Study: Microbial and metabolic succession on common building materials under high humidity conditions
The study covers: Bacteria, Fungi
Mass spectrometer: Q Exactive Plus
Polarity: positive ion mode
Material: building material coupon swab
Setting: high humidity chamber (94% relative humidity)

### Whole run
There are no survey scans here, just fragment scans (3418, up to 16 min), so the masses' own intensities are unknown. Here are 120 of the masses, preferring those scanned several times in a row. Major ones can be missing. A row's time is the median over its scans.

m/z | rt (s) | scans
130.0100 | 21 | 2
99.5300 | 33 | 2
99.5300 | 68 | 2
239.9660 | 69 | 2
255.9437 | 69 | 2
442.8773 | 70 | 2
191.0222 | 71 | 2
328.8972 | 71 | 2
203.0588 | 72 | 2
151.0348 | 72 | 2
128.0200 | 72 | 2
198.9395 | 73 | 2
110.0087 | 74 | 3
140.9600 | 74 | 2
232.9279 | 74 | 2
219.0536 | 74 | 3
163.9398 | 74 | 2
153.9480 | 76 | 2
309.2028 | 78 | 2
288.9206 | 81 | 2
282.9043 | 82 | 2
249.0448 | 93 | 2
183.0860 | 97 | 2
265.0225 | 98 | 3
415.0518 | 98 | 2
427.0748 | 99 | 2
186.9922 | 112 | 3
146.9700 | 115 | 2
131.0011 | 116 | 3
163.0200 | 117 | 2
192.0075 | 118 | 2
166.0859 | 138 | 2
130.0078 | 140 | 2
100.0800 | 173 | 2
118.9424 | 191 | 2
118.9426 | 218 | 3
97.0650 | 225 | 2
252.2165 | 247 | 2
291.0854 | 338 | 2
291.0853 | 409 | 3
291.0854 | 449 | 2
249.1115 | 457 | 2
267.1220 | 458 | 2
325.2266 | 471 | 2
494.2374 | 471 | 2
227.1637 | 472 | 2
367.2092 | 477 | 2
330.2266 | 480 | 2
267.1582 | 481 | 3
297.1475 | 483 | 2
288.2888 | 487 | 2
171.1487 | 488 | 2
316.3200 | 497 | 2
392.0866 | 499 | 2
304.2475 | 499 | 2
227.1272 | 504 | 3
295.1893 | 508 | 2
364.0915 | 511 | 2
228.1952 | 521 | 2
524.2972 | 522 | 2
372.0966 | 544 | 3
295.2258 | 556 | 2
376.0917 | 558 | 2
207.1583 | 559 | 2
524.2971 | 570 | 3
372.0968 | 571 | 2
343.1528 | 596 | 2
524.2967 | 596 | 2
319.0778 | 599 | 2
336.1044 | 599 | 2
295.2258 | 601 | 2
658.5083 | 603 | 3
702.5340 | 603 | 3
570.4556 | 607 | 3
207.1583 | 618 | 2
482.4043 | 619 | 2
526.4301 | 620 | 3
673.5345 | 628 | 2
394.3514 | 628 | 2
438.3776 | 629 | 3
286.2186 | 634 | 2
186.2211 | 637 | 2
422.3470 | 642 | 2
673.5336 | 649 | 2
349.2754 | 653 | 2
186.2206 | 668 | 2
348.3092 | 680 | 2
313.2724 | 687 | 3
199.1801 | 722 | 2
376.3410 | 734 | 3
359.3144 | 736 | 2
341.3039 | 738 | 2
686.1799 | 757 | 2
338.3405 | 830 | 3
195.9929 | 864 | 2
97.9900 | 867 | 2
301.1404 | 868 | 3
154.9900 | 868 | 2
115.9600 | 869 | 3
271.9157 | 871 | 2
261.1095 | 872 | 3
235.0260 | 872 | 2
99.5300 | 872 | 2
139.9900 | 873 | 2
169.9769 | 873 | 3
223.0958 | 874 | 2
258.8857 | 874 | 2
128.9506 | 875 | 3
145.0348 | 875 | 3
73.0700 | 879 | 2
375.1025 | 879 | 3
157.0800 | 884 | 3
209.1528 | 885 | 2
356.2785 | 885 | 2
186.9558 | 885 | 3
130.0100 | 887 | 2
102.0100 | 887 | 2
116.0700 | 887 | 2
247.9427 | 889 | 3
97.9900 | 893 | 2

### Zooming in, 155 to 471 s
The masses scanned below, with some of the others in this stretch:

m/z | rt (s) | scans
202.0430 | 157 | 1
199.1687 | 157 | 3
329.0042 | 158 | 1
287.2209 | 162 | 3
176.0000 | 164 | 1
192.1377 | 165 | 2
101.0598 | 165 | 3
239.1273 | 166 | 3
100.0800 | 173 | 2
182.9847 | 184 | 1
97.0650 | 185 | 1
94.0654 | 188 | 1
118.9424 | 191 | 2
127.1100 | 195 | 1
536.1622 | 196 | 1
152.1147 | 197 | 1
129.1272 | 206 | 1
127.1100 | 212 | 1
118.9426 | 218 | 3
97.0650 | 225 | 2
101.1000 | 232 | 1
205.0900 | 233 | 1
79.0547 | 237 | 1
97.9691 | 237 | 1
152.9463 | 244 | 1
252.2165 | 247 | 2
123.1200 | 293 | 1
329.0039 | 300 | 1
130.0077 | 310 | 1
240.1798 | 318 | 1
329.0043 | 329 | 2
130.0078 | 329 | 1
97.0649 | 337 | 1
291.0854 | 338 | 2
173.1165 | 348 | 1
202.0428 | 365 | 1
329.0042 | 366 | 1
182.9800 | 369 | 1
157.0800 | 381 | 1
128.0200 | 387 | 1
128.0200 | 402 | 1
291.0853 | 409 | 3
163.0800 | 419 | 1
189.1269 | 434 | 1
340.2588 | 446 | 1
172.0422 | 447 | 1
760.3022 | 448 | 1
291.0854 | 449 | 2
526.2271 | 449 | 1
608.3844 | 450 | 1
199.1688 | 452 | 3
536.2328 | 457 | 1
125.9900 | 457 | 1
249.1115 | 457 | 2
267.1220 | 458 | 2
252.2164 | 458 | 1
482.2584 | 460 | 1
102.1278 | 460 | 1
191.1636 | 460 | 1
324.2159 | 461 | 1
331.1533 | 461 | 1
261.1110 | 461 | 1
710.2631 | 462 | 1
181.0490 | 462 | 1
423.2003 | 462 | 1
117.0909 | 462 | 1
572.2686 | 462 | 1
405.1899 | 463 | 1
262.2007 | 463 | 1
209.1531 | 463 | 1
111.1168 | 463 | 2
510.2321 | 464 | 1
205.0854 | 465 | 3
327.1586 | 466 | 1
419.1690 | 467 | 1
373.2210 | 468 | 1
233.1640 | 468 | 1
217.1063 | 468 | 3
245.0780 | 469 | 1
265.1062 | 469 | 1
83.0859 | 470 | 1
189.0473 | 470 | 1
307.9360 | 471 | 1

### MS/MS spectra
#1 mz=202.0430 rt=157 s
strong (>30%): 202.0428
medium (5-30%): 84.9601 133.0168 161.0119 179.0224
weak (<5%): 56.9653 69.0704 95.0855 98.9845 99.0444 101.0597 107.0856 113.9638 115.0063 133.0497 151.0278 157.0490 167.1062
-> No confident formula. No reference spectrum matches.

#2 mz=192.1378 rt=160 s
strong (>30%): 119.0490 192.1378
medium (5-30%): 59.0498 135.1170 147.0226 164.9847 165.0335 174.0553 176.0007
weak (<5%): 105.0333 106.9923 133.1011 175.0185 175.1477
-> Ion formula C12H18NO+; adduct and structure open. Class: Benzene and substituted derivatives.
Peaks:
  59.0498: C3H7O+
  105.0333: C7H5O+ loss of C5H13N
  119.0490: C8H7O+ loss of C4H11N
  133.1011: C10H13+ loss of C2H5NO
  135.1170: C10H15+ loss of C2H3NO
  192.1378: precursor

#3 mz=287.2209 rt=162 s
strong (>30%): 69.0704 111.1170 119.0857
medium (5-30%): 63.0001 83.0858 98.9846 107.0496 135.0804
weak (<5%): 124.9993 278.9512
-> [M+H]+ of C16H30O4: 2,2,4-Trimethyl-1,3-pentadienol diisobutyrate, CC(C)C(=O)OCC(C)(C)C(OC(=O)C(C)C)C(C)C. Class: Carboxylic acids and derivatives.
Peaks:
  69.0704: C5H9+
  83.0858: C6H11+
  107.0496: C7H7O+
  111.1170: C8H15+
  119.0857: C9H11+
  135.0804: C9H11O+
Possible structures for C16H30O4 [M+H]+ (probability):
  95% 2,2,4-Trimethyl-1,3-pentadienol diisobutyrate, CC(C)C(=O)OCC(C)(C)C(OC(=O)C(C)C)C(C)C
  5% other

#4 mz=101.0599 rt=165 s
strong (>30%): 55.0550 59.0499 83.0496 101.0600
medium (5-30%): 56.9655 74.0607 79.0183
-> Likely formula C5H8O2 ([M+H]+, ion C5H9O2+).
Peaks:
  55.0550: C4H7+ loss of CH2O2
  59.0499: C3H7O+ loss of C2H2O
  83.0496: C5H7O+ loss of H2O
  101.0600: precursor
Possible structures for C5H8O2 [M+H]+ (probability):
  35% Acetylacetone, CC(=O)CC(C)=O
  10% 4-Oxopentanal, CC(=O)CCC=O
  9% Glutaraldehyde, O=CCCCC=O
  46% other

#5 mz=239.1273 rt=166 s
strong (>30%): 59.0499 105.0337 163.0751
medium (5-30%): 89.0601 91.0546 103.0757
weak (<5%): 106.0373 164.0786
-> Likely formula C13H18O4 ([M+H]+, ion C13H19O4+).
Peaks:
  59.0499: C3H7O+
  89.0601: C4H9O2+
  91.0546: C7H7+
  103.0757: C5H11O2+
  105.0337: C7H5O+
  163.0751: C10H11O2+ loss of C3H8O2
Possible structures for C13H18O4 [M+H]+ (probability):
  14% 2-[2-(2-methoxyethoxy)ethoxy]-1-phenylethanone, COCCOCCOCC(=O)c1ccccc1
  9% 1-(2-hydroxypropoxy)propan-2-yl benzoate, CC(O)COCC(C)OC(=O)c1ccccc1
  77% other

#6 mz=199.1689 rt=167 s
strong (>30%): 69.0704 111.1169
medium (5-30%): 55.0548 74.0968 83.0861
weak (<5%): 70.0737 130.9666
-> Ion formula C12H23O2+; adduct and structure open.
Peaks:
  55.0548: C4H7+
  69.0704: C5H9+
  83.0861: C6H11+
  111.1169: C8H15+ loss of C4H8O2

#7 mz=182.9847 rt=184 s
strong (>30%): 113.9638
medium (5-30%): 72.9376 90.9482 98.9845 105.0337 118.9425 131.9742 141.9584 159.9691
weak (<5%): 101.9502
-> Likely inorganic or metal-containing ion.

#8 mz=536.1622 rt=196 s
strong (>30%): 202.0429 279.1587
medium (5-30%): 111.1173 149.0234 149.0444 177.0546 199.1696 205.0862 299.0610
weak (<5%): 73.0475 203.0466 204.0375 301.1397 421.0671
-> Likely siloxane background ion. A better scan would help confirm this.

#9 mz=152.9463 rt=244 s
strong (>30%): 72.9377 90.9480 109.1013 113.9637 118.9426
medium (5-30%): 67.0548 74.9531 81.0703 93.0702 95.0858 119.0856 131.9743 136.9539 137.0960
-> Likely inorganic or metal-containing ion.

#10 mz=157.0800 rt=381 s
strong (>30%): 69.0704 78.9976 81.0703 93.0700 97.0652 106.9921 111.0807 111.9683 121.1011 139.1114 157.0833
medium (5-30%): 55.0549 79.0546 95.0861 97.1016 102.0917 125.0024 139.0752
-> By mass alone: 97.1016 C7H13+, 95.0861 C7H11+, 93.0700 C7H9+, 81.0703 C6H9+, 79.0546 C6H7+, 69.0704 C5H9+, 55.0549 C4H7+. No confident formula. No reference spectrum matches.

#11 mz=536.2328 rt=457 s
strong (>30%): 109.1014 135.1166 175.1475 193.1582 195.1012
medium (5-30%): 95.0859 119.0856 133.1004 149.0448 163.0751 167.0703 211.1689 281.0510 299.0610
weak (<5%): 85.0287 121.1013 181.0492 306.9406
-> Likely formula C23H34O13 ([M+NH4]+, ion C23H38NO13+).
Peaks:
  85.0287: C4H5O2+
  95.0859: C7H11+
  109.1014: C8H13+
  119.0856: C9H11+
  121.1013: C9H13+
  133.1004: C10H13+
  135.1166: C10H15+
  149.0448: C5H9O5+
  163.0751: C10H11O2+
  167.0703: C9H11O3+
  175.1475: C13H19+
  181.0492: C9H9O4+
  193.1582: C13H21O+
  195.1012: C11H15O3+
  211.1689: C13H23O2+
  281.0510: C9H13O10+
  299.0610: C9H15O11+

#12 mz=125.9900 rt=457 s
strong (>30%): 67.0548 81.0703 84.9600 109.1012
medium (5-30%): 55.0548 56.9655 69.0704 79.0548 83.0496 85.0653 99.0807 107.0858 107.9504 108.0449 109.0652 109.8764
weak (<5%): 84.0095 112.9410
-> No confident formula. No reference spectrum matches.

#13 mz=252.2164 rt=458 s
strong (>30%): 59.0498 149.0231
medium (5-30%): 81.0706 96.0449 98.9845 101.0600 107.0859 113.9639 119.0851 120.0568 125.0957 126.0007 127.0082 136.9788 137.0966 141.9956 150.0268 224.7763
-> No confident formula. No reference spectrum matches.

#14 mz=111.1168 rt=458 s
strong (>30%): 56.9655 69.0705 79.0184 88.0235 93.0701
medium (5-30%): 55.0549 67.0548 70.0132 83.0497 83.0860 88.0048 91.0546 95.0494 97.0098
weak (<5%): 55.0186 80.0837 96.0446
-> Ion formula C8H15+; adduct and structure open. A better scan would help confirm this. Some main peaks are unassigned, so the spectrum may be mixed.

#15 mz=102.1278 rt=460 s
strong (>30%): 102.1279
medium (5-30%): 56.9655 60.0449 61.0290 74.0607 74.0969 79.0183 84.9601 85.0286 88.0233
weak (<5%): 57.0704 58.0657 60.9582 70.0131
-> Ion formula probably C6H16N+.

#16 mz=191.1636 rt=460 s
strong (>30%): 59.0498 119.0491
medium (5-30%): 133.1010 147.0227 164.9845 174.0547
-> Ion formula probably C10H23O3+. A better scan would help confirm this. Some main peaks are unassigned, so the spectrum may be mixed.

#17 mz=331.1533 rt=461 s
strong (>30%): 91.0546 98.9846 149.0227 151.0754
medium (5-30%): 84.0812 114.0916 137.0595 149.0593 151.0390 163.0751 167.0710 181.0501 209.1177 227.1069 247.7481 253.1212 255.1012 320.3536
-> Likely formula C19H22O5 ([M+H]+, ion C19H23O5+).
Peaks:
  91.0546: C7H7+
  137.0595: C8H9O2+
  149.0227: C8H5O3+
  149.0593: C9H9O2+
  151.0390: C8H7O3+
  151.0754: C9H11O2+
  163.0751: C10H11O2+
  167.0710: C9H11O3+
  181.0501: C9H9O4+
  209.1177: C12H17O3+
  227.1069: C15H15O2+
  253.1212: C17H17O2+ loss of C2H6O3
  255.1012: C16H15O3+ loss of C3H8O2

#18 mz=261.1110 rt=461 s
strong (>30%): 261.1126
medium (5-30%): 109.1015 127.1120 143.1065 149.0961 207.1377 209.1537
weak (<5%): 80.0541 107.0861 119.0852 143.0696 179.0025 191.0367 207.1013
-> Ion formula probably C15H17O4+.

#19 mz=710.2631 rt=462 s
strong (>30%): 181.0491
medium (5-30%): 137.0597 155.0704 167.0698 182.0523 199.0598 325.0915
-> Likely formula C33H40O16 ([M+NH4]+, ion C33H44NO16+). Class: Tannins.
Peaks:
  137.0597: C8H9O2+
  155.0704: C8H11O3+
  167.0698: C9H11O3+
  181.0491: C9H9O4+
  199.0598: C9H11O5+
  325.0915: C15H17O8+

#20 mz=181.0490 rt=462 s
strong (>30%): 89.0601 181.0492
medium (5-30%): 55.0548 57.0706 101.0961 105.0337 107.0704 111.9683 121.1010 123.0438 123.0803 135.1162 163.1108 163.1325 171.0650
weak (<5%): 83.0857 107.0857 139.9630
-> Ion formula probably C9H9O4+.

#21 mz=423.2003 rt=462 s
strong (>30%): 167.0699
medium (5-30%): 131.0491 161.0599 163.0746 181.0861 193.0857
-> Tentatively 5,5'-Dimethoxysecoisolariciresinol, COc1cc(CC(CO)C(CO)Cc2cc(OC)c(O)c(OC)c2)cc(OC)c1O (C22H30O8, [M+H]+). Class: Dibenzylbutane lignans.
Peaks:
  131.0491: C9H7O+
  161.0599: C10H9O2+
  163.0746: C10H11O2+
  167.0699: C9H11O3+
  181.0861: C10H13O3+
  193.0857: C11H13O3+
Possible structures for C22H30O8 [M+H]+ (probability):
  55% 5,5'-Dimethoxysecoisolariciresinol, COc1cc(CC(CO)C(CO)Cc2cc(OC)c(O)c(OC)c2)cc(OC)c1O
  4% COc1cc(CC(O)C(O)CC(O)CCc2cc(OC)c(O)c(OC)c2)ccc1O
  41% other

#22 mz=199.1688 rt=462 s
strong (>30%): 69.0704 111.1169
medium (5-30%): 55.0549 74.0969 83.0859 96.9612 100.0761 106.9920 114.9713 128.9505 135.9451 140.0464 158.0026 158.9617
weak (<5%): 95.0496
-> Likely formula C12H22O2 ([M+H]+, ion C12H23O2+).
Peaks:
  55.0549: C4H7+
  69.0704: C5H9+
  83.0859: C6H11+
  95.0496: C6H7O+
  111.1169: C8H15+ loss of C4H8O2

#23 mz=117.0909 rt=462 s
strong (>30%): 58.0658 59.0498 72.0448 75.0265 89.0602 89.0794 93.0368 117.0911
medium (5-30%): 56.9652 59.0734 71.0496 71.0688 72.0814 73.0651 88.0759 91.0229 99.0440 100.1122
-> Ion formula C6H13O2+; adduct and structure open. Some main peaks are unassigned, so the spectrum may be mixed.

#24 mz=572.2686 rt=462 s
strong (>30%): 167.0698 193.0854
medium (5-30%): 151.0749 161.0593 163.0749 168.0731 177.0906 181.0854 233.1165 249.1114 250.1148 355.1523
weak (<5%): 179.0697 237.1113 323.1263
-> Tentatively Ssioriside, COc1cc(CC(CO)C(COC2OCC(O)C(O)C2O)Cc2cc(OC)c(O)c(OC)c2)cc(OC)c1O or a related isomer (C27H38O12, [M+NH4]+). Class: Lignan glycosides.
Peaks:
  151.0749: C9H11O2+
  161.0593: C10H9O2+
  163.0749: C10H11O2+
  167.0698: C9H11O3+
  177.0906: C11H13O2+
  179.0697: C10H11O3+
  181.0854: C10H13O3+
  193.0854: C11H13O3+
  233.1165: C14H17O3+
  237.1113: C13H17O4+
  249.1114: C14H17O4+

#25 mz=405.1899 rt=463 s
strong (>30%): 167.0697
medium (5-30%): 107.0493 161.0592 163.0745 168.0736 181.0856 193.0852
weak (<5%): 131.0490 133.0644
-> Elutes with scan 21, and the two masses fit one molecule, C22H30O8, as [M+H]+ there and [M+H-H2O]+ here. The ion is then C22H29O7+.
Peaks:
  131.0490: C9H7O+
  161.0592: C10H9O2+
  163.0745: C10H11O2+
  167.0697: C9H11O3+
  193.0852: C11H13O3+

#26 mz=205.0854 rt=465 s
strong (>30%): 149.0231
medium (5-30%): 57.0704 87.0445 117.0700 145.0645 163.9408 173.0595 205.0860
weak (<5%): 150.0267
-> Tentatively Monobutyl phthalate, CCCCOC(=O)c1ccccc1C(=O)O (C12H14O4, [M+H-H2O]+).
Peaks:
  57.0704: C4H9+
  87.0445: C4H7O2+
  117.0700: C9H9+ loss of C3H4O3
  145.0645: C10H9O+ loss of C2H4O2
  149.0231: C8H5O3+ loss of C4H8
  173.0595: C11H9O2+ loss of CH4O
  205.0860: precursor
Possible structures for C12H14O4 [M+H-H2O]+ (probability):
  64% Monobutyl phthalate, CCCCOC(=O)c1ccccc1C(=O)O
  36% other

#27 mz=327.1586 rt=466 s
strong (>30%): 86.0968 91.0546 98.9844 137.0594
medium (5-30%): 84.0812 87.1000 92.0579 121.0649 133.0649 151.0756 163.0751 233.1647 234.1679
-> By mass alone: 91.0546 C7H7+, 86.0968 C5H12N+, 84.0812 C5H10N+. Commonly read as 91.0546 (benzyl or tropylium), 86.0968 (leucine or isoleucine immonium), though other structures fit. No confident formula. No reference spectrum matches.

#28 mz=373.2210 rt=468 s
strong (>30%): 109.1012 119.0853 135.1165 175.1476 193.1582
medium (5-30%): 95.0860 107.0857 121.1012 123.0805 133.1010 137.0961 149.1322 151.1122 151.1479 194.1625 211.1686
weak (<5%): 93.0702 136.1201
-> Likely formula C19H32O7 ([M+H]+, ion C19H33O7+). Class: Fatty Acyls.
Peaks:
  93.0702: C7H9+
  95.0860: C7H11+
  107.0857: C8H11+
  109.1012: C8H13+
  119.0853: C9H11+
  121.1012: C9H13+
  123.0805: C8H11O+
  133.1010: C10H13+
  135.1165: C10H15+
  137.0961: C9H13O+
  149.1322: C11H17+
  151.1122: C10H15O+
  151.1479: C11H19+
  175.1476: C13H19+
  193.1582: C13H21O+
  211.1686: C13H23O2+
Possible structures for C19H32O7 [M+H]+ (probability):
  12% CC1=CC(=O)CC(C)(C)C1CCC(C)OC1OC(CO)C(O)C(O)C1O
  88% other

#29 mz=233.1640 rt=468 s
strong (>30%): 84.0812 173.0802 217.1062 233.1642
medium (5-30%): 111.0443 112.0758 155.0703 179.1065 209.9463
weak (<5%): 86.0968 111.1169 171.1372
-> Ion formula probably C14H21N2O+.

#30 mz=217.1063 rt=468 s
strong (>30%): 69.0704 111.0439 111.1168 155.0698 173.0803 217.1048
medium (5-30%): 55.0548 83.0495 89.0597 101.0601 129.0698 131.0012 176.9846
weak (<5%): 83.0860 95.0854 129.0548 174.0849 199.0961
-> Candidate ion formulas, none certain: C10H17O5+ 0.84; C9H14N4NaO+ 0.16. Top candidate: [M+H]+ of C10H16O5. If C10H17O5+: assigned product ions: 199.0961 C10H15O4+, 173.0803 C8H13O4+, 155.0698 C8H11O3+, 129.0548 C6H9O3+, 111.1168 C8H15+, 111.0439 C6H7O2+, 101.0601 C5H9O2+, 95.0854 C7H11+, 89.0597 C4H9O2+, 83.0860 C6H11+, 83.0495 C5H7O+, 69.0704 C5H9+, 55.0548 C4H7+. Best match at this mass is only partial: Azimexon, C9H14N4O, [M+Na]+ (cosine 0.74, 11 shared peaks).

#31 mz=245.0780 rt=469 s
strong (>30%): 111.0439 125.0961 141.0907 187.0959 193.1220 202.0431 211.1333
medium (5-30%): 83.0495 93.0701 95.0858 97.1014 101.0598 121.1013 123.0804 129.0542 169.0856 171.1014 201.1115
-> Ion formula probably C12H14NaO4+.
Peaks:
  83.0495: C5H7O+
  93.0701: C7H9+
  95.0858: C7H11+
  101.0598: C5H9O2+
  111.0439: C6H7O2+
  121.1013: C9H13+
  123.0804: C8H11O+
  125.0961: C8H13O+
  129.0542: C6H9O3+
  141.0907: C8H13O2+
  169.0856: C9H13O3+ loss of C3HNaO
Possible structures for C12H14O4 [M+Na]+ (probability):
  25% dimecrotic acid, COc1ccc(C(C)=CC(=O)O)c(OC)c1
  8% 4-(4-ethoxyphenyl)-4-oxobutanoic acid, CCOc1ccc(C(=O)CCC(=O)O)cc1
  3% 5-(4-methoxyphenyl)-5-oxopentanoic acid, COc1ccc(C(=O)CCCC(=O)O)cc1
  64% other

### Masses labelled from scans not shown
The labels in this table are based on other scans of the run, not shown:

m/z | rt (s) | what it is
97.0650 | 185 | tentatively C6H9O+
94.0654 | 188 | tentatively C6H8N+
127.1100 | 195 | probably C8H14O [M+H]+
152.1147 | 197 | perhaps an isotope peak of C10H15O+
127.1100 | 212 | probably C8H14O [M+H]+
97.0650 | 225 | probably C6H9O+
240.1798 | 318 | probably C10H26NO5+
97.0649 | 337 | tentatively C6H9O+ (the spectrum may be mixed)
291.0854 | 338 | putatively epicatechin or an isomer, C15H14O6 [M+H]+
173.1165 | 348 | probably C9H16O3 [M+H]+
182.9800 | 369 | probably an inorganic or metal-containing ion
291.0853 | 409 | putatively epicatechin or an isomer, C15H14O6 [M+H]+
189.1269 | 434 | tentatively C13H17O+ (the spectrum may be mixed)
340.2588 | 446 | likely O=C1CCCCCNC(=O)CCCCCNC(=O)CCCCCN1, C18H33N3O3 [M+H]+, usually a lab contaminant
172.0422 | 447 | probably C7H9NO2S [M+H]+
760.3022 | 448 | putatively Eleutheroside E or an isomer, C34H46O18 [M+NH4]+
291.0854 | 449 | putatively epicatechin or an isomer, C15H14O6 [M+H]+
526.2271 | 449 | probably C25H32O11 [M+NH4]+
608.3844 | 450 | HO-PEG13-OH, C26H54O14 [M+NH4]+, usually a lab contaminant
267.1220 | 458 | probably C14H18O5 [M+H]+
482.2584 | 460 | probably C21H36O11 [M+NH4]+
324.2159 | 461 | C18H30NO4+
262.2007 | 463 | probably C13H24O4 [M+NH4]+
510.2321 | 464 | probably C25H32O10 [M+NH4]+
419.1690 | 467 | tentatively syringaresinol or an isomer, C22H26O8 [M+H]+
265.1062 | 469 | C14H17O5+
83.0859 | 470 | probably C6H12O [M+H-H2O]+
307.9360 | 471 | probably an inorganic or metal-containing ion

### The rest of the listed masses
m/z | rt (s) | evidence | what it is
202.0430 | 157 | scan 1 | no label
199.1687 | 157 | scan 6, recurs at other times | C12H23O2+ (perhaps background, or a peak's tail)
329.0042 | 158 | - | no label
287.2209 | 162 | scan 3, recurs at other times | 2,2,4-Trimethyl-1,3-pentadienol diisobutyrate, C16H30O4 [M+H]+, usually a lab contaminant (perhaps background, or a peak's tail)
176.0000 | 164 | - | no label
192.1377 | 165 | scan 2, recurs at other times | C12H18NO+ (perhaps background, or a peak's tail)
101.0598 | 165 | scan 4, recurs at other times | probably C5H8O2 [M+H]+ (perhaps background, or a peak's tail)
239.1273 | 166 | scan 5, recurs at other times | probably C13H18O4 [M+H]+ (perhaps background, or a peak's tail)
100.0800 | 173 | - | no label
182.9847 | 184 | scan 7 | probably an inorganic or metal-containing ion
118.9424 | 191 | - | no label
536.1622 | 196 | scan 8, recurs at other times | probably a siloxane background ion (perhaps background, or a peak's tail)
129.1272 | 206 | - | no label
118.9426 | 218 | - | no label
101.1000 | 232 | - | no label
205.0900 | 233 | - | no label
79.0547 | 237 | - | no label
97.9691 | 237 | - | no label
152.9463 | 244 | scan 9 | probably an inorganic or metal-containing ion
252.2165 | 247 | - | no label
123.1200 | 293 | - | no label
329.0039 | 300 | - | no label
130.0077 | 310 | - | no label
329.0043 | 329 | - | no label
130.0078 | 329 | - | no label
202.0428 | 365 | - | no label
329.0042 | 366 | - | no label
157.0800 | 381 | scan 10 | no label
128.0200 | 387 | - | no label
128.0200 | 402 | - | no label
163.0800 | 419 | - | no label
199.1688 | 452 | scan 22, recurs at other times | probably C12H22O2 [M+H]+ (perhaps background, or a peak's tail)
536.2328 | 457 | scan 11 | probably C23H34O13 [M+NH4]+
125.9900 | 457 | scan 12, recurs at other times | no label (perhaps background, or a peak's tail)
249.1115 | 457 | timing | probably [M+H-H2O]+ of the molecule that gives 267.1220 (C14H18O5)
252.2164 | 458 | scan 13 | no label
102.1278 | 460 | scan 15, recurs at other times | tentatively C6H16N+ (perhaps background, or a peak's tail)
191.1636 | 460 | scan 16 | tentatively C10H23O3+ (the spectrum may be mixed)
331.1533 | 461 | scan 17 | probably C19H22O5 [M+H]+
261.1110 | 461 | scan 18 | tentatively C15H17O4+
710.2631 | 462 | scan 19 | probably C33H40O16 [M+NH4]+
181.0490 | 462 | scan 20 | tentatively C9H9O4+
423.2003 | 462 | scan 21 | tentatively 5,5'-Dimethoxysecoisolariciresinol, C22H30O8 [M+H]+
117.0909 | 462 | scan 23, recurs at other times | probably C6H13O2+ (the spectrum may be mixed) (perhaps background, or a peak's tail)
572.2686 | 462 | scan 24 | tentatively Ssioriside or an isomer, C27H38O12 [M+NH4]+
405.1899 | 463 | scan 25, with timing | probably [M+H-H2O]+ of the molecule that gives 423.2003 (tentatively 5,5'-Dimethoxysecoisolariciresinol)
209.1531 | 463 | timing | probably [M+H-2H2O]+ of the molecule that gives 262.2007 (C13H24O4)
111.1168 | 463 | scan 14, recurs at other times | probably C8H15+ (the spectrum may be mixed) (perhaps background, or a peak's tail)
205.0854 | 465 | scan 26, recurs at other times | tentatively Monobutyl phthalate, C12H14O4 [M+H-H2O]+, usually a lab contaminant (perhaps background, or a peak's tail)
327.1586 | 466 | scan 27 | no label
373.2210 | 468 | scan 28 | probably C19H32O7 [M+H]+
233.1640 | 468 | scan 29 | tentatively C14H21N2O+
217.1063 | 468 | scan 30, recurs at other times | no label (perhaps background, or a peak's tail)
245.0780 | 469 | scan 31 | tentatively C12H14NaO4+
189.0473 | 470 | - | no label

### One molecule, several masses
- At 458 s, 2 masses probably come from one molecule, C14H18O5: 267.1220 [M+H]+ and 249.1115 [M+H-H2O]+.
- At 462 s, 2 masses probably come from one molecule, tentatively 5,5'-Dimethoxysecoisolariciresinol (C22H30O8): 423.2003 [M+H]+ and 405.1899 [M+H-H2O]+.
- At 463 s, 2 masses probably come from one molecule, C13H24O4: 262.2007 [M+NH4]+ and 209.1531 [M+H-2H2O]+.